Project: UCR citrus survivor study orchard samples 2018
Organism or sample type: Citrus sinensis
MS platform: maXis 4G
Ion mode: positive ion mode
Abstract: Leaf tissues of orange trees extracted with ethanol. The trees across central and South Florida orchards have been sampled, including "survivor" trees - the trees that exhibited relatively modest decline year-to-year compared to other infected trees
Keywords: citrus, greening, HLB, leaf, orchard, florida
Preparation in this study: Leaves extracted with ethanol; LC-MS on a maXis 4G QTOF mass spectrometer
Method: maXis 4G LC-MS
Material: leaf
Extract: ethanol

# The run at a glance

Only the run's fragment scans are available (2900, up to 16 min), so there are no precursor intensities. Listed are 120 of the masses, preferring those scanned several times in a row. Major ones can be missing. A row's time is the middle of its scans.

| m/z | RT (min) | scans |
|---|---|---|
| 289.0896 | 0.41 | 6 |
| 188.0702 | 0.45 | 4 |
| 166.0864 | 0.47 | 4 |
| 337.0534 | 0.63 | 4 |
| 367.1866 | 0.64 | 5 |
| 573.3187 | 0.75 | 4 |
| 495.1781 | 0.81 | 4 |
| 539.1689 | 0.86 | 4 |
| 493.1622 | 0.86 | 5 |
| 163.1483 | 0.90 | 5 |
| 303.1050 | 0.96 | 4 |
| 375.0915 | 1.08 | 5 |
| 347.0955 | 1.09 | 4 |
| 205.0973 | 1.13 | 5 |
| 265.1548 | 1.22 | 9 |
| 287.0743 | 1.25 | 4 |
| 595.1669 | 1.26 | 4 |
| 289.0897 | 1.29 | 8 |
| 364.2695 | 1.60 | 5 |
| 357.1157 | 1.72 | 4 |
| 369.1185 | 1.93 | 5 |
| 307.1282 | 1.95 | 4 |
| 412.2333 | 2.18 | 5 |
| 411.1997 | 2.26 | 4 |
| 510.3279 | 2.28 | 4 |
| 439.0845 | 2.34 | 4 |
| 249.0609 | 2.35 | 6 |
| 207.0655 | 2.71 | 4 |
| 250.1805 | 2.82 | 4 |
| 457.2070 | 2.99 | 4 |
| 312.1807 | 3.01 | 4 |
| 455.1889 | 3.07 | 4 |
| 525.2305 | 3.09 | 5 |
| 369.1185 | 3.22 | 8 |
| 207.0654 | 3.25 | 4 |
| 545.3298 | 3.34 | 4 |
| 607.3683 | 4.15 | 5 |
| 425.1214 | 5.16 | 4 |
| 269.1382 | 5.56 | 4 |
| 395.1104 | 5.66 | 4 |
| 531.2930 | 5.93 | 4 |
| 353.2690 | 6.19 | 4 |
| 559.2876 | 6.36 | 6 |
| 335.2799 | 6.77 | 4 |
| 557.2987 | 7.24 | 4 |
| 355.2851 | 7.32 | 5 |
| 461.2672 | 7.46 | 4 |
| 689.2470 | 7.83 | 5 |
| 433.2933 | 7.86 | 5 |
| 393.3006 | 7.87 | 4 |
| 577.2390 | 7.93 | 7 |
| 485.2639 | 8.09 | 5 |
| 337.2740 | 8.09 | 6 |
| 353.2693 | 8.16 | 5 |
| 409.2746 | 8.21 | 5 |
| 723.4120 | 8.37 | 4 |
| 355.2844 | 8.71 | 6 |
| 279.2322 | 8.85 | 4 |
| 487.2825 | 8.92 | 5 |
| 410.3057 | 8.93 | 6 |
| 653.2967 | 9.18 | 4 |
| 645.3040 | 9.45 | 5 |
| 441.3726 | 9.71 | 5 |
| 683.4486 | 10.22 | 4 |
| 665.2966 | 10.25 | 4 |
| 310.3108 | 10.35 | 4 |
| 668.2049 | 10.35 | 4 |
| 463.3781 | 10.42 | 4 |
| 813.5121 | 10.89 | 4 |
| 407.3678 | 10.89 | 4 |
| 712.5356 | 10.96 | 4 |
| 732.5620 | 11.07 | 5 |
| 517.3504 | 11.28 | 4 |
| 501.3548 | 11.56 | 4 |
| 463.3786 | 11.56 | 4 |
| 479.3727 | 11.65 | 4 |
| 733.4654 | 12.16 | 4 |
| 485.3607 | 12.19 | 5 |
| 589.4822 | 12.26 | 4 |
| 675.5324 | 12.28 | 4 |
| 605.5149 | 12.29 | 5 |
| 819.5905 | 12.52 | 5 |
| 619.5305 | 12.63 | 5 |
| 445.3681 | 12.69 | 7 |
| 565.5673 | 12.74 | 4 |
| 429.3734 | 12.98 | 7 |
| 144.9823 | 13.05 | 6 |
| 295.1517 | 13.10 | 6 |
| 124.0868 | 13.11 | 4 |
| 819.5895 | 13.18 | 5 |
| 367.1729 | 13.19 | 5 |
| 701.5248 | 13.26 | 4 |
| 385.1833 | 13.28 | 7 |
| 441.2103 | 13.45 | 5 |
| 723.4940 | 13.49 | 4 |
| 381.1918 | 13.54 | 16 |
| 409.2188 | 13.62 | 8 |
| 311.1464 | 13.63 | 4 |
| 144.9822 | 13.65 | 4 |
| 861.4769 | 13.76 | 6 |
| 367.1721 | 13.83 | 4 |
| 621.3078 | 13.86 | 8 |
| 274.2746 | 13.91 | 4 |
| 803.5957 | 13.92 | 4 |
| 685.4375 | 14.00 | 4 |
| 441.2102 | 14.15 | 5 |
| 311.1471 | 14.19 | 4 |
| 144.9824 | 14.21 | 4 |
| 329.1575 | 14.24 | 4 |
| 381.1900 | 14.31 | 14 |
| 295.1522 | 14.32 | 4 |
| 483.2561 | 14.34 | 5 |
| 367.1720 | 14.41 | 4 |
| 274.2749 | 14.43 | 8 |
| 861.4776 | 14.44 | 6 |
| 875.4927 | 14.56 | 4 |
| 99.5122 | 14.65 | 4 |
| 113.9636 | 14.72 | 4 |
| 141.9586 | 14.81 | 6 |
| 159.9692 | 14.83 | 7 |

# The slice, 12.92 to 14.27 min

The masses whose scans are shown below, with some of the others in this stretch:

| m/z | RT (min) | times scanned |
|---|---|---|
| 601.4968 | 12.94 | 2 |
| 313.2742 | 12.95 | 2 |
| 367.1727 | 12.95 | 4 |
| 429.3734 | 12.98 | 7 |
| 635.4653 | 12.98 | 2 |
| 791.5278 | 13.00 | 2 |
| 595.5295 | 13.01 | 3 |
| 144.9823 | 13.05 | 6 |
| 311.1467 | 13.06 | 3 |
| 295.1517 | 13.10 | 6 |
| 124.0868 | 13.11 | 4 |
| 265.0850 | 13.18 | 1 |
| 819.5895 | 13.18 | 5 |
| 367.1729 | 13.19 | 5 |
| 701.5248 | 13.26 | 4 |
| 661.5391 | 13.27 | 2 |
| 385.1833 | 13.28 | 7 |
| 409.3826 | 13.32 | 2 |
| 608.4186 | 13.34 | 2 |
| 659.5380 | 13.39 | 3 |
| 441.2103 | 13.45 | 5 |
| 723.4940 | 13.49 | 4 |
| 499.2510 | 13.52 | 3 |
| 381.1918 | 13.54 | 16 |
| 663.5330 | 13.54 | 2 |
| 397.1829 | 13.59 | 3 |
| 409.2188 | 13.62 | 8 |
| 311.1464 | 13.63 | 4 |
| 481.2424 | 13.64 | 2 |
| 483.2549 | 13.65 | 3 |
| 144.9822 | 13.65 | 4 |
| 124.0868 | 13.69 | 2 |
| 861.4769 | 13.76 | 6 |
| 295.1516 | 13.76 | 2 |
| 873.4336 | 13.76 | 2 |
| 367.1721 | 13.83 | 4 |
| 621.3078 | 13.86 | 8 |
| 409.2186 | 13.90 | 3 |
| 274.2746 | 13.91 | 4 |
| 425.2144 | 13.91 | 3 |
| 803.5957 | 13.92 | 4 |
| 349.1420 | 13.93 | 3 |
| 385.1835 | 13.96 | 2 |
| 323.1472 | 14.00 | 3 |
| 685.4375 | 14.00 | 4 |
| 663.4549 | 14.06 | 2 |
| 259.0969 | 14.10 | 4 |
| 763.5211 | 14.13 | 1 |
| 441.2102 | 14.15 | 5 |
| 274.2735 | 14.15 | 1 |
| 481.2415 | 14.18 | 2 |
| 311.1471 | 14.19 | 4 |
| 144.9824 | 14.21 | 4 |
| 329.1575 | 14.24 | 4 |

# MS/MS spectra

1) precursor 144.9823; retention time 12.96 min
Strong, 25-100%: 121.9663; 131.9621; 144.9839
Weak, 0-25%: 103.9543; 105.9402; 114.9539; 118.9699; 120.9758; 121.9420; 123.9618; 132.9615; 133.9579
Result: Reads as inorganic or metal-containing ion. Confidence 0.80.

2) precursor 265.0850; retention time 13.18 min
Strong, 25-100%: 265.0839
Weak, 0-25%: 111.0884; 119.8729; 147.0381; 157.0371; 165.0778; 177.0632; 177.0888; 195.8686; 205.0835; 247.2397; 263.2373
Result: Ion formula probably C15H14NaO3+. This ion alone may not settle the call.

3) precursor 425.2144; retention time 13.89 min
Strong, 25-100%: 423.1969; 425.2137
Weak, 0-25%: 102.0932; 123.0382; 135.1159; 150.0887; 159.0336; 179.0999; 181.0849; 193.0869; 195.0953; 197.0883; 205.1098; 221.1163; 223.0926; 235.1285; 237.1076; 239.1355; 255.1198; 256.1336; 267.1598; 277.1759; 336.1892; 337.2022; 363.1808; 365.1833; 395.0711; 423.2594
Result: Ion formula probably C20H34NaO8+. This spectrum alone may not be enough to confirm it.

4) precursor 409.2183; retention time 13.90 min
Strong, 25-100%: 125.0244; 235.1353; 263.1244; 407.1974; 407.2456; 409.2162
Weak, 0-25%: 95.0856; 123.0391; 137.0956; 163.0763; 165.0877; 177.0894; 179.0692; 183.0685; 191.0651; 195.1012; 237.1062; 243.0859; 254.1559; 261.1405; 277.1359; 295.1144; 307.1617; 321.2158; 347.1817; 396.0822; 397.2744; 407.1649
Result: Small ions: 95.0856 C7H11+.

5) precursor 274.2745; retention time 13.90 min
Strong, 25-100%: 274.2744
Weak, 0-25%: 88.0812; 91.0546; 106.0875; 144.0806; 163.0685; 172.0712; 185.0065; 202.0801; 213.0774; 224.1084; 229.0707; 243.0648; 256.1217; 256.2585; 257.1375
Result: Ion formula C16H36NO2+; adduct and structure open. This scan alone may not settle the call.

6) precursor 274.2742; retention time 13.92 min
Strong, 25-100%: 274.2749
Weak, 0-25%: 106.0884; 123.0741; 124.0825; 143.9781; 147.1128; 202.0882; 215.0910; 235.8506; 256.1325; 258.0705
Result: Ion formula probably C16H36NO2+.

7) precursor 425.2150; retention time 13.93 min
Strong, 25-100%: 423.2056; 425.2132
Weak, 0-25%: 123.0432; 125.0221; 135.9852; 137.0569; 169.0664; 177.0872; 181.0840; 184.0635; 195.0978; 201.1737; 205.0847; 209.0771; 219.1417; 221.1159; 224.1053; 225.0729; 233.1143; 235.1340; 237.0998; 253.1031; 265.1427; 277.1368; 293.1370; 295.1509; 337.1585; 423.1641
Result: Ion formula probably C20H34NaO8+. This spectrum alone may not be enough to confirm it.

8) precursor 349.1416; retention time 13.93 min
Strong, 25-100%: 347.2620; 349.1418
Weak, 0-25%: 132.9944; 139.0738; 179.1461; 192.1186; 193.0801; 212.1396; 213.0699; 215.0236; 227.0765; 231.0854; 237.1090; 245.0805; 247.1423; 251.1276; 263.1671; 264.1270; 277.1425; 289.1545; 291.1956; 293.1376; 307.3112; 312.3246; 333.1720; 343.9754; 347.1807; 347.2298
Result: Ion formula C20H22NaO4+; adduct and structure open. This ion alone may not settle the call.

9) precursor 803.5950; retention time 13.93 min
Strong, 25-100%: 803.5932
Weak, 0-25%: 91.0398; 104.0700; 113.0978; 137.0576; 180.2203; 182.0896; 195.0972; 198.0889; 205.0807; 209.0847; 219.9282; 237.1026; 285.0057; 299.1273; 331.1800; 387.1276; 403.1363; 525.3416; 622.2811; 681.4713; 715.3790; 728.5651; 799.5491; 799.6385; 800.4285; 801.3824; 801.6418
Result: Precursor loses C2H5NO2 to 728.5651. Small ions: 104.0700 C4H10NO2+, 91.0398 C3H7O3+.

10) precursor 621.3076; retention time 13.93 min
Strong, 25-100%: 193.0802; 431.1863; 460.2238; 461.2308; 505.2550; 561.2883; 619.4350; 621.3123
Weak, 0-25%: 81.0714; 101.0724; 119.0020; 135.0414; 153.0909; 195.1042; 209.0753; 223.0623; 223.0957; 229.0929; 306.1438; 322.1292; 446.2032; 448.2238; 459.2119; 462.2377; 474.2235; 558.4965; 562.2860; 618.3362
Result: Precursor loses C2H4O2 to 561.2883.

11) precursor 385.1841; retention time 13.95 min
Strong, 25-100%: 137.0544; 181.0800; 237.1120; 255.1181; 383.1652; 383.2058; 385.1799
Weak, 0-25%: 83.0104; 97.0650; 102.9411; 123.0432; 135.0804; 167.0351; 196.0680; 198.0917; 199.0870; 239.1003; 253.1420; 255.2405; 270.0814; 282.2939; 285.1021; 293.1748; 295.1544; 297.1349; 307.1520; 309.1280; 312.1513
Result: Precursor loses C5H8O4 to 253.1420. Small ions: 135.0804 C9H11O+, 97.0650 C6H9O+.

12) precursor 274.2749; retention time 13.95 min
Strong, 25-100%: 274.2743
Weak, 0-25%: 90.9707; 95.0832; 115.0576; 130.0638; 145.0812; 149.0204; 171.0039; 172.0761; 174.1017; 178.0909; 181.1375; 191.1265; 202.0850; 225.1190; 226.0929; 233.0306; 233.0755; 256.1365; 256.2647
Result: Ion formula probably C16H36NO2+. This scan alone may not settle the call.

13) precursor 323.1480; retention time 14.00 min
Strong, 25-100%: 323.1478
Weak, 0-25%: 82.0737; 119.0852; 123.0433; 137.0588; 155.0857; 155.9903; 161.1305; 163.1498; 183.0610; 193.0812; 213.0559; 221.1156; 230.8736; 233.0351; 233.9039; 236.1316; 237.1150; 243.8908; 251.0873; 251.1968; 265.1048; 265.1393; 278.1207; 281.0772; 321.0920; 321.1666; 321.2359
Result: Small ions: 155.0857 C12H11+, 119.0852 C9H11+.

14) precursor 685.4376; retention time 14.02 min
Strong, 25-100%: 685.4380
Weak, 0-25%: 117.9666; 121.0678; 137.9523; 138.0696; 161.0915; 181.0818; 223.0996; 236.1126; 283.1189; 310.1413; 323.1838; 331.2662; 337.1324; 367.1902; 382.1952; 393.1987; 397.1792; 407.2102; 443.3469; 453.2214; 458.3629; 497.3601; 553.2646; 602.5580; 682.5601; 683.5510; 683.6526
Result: Ion formula probably C42H63NaO4P+. This ion alone may not settle the call.

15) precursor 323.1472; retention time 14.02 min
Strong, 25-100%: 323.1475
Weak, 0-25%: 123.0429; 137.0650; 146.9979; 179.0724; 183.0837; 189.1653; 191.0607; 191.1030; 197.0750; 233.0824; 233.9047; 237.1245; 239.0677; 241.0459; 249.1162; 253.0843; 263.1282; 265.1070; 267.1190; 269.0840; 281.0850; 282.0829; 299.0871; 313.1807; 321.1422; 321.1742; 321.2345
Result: Ion formula probably C15H24NaO6+. This spectrum alone may not be enough to confirm it.

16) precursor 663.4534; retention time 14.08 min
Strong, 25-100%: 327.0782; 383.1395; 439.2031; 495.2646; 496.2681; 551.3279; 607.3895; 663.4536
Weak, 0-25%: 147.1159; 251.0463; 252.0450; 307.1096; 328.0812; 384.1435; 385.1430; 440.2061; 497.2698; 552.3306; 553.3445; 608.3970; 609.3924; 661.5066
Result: Level 2: Tris(2,4-di-tert-butylphenyl)phosphate | C42H63O4P | [M+H]+ | CC(C)(C)c1ccc(OP(=O)(Oc2ccc(C(C)(C)C)cc2C(C)(C)C)Oc2ccc(C(C)(C)C)cc2C(C)(C)C)c(C(C)(C)C)c1 Isomers are not excluded.
Annotated peaks: m/z 327.0782 C18H16O4P+; m/z 383.1395 C22H24O4P+; m/z 439.2031 C26H32O4P+; m/z 495.2646 C30H40O4P+ (C12H24 lost); m/z 551.3279 C34H48O4P+ (C8H16 lost); m/z 607.3895 C38H56O4P+ (C4H8 lost); m/z 608.3970 C38H57O4P+•; m/z 663.4536 C42H64O4P+ precursor

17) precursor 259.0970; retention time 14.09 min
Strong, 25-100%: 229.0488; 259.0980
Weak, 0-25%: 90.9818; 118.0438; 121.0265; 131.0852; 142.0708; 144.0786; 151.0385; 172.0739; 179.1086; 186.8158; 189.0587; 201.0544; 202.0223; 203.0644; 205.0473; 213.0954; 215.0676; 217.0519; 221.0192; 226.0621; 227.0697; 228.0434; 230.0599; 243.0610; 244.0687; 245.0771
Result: Ion formula C15H15O4+; adduct and structure open.

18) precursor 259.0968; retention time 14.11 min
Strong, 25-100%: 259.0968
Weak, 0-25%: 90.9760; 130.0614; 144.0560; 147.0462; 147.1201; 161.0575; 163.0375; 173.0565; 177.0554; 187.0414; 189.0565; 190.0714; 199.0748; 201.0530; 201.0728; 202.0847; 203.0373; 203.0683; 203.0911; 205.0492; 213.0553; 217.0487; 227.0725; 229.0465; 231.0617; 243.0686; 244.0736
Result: Ion formula C15H15O4+; adduct and structure open.

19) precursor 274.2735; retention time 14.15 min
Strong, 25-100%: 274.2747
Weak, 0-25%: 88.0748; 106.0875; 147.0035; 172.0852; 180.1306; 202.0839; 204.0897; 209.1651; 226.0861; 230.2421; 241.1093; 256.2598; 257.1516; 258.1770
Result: Ion formula probably C16H36NO2+.

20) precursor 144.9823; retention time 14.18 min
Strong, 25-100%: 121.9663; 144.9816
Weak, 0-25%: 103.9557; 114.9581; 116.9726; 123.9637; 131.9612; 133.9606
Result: Reads as inorganic or metal-containing ion. Confidence 0.80.

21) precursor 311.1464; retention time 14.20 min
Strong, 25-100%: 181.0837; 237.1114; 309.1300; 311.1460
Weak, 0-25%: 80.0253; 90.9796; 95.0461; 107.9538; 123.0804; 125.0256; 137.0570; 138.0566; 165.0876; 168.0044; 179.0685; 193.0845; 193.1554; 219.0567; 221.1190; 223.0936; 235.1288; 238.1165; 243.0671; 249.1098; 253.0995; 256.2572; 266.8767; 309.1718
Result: Ion formula probably C14H24NaO6+. Confidence 0.61.
Annotated peaks: m/z 80.0253 C5H4O+•; m/z 90.9796 C3NaO2+; m/z 95.0461 C4H8NaO+; m/z 123.0804 C8H11O+ (C6H13NaO5 lost); m/z 137.0570 C6H10NaO2+ (C8H14O4 lost); m/z 165.0876 C8H14NaO2+ (C6H10O4 lost); m/z 179.0685 C8H12NaO3+ (C6H12O3 lost); m/z 181.0837 C8H14NaO3+ (C6H10O3 lost); m/z 193.0845 C9H14NaO3+ (C5H10O3 lost); m/z 193.1554 C11H22NaO+ (C3H2O5 lost); m/z 223.0936 C10H16NaO4+ (C4H8O2 lost); m/z 237.1114 C13H17O4+; m/z 249.1098 C12H18NaO4+ (C2H6O2 lost); m/z 311.1460 C14H24NaO6+ precursor

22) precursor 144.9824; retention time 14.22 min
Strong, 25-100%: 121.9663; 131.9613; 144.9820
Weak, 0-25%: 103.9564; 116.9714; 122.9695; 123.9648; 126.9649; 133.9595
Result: Reads as inorganic or metal-containing ion. Confidence 0.80.

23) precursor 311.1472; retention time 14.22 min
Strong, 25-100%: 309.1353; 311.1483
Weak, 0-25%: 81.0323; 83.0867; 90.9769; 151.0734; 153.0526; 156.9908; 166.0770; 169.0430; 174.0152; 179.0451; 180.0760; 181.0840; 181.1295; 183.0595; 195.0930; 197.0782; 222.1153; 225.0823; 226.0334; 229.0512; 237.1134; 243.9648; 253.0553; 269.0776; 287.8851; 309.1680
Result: Ion formula probably C14H24NaO6+. This scan alone may not settle the call.

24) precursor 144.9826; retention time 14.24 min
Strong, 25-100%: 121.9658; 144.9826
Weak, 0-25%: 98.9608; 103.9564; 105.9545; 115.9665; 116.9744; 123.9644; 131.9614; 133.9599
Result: Reads as inorganic or metal-containing ion. Confidence 0.80.

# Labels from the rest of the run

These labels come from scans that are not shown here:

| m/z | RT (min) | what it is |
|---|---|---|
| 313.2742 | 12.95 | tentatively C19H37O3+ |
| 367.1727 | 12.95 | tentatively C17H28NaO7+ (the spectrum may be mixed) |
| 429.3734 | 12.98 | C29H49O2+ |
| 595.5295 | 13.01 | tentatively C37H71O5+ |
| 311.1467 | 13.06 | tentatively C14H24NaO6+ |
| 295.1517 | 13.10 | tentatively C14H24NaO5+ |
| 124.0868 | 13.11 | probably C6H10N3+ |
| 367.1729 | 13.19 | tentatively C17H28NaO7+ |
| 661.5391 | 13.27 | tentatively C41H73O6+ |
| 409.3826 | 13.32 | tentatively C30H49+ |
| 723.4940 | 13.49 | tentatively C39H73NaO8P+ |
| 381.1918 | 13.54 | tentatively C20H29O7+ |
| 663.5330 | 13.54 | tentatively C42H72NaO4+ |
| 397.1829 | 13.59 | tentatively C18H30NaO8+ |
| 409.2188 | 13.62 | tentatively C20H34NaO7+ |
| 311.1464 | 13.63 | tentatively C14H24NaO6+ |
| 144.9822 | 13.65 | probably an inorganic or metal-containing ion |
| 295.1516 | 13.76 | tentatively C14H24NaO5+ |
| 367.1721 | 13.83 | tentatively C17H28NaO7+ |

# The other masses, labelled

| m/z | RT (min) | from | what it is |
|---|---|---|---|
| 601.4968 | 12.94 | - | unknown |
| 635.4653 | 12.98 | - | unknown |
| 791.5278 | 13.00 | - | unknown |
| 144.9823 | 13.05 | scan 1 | probably an inorganic or metal-containing ion |
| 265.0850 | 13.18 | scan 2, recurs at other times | tentatively C15H14NaO3+ (perhaps background, or a peak's tail) |
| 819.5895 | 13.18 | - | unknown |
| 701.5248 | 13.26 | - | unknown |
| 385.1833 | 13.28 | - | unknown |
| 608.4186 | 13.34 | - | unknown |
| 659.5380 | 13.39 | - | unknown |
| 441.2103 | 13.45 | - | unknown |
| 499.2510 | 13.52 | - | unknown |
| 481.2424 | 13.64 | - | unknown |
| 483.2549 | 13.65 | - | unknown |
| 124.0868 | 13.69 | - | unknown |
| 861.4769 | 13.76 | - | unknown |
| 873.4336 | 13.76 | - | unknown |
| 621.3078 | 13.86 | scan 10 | unknown |
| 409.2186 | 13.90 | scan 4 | unknown |
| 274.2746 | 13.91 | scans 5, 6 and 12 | probably C16H36NO2+ |
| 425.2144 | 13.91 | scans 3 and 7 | tentatively C20H34NaO8+ |
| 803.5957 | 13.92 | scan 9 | unknown |
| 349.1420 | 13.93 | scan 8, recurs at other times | probably C20H22NaO4+ (perhaps background, or a peak's tail) |
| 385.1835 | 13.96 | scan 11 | unknown |
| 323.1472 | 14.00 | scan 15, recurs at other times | tentatively C15H24NaO6+ (perhaps background, or a peak's tail) |
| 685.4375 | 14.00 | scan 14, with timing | probably [M+Na]+ of the molecule that gives 663.4549 (putatively Tris(2,4-di-tert-butylphenyl)phosphate), usually a lab contaminant |
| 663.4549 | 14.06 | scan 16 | putatively Tris(2,4-di-tert-butylphenyl)phosphate, C42H63O4P [M+H]+, usually a lab contaminant |
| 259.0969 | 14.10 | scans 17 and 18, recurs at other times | probably C15H15O4+ (perhaps background, or a peak's tail) |
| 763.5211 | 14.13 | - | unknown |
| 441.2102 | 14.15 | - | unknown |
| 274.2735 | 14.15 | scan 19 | tentatively C16H36NO2+ |
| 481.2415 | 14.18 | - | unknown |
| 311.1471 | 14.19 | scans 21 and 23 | tentatively C14H24NaO6+ |
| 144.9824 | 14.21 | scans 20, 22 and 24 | probably an inorganic or metal-containing ion |
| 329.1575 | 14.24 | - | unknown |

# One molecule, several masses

- At 14.06 min, 2 masses probably come from one molecule, putatively Tris(2,4-di-tert-butylphenyl)phosphate (C42H63O4P), usually a lab contaminant: 663.4549 [M+H]+ and 685.4375 [M+Na]+.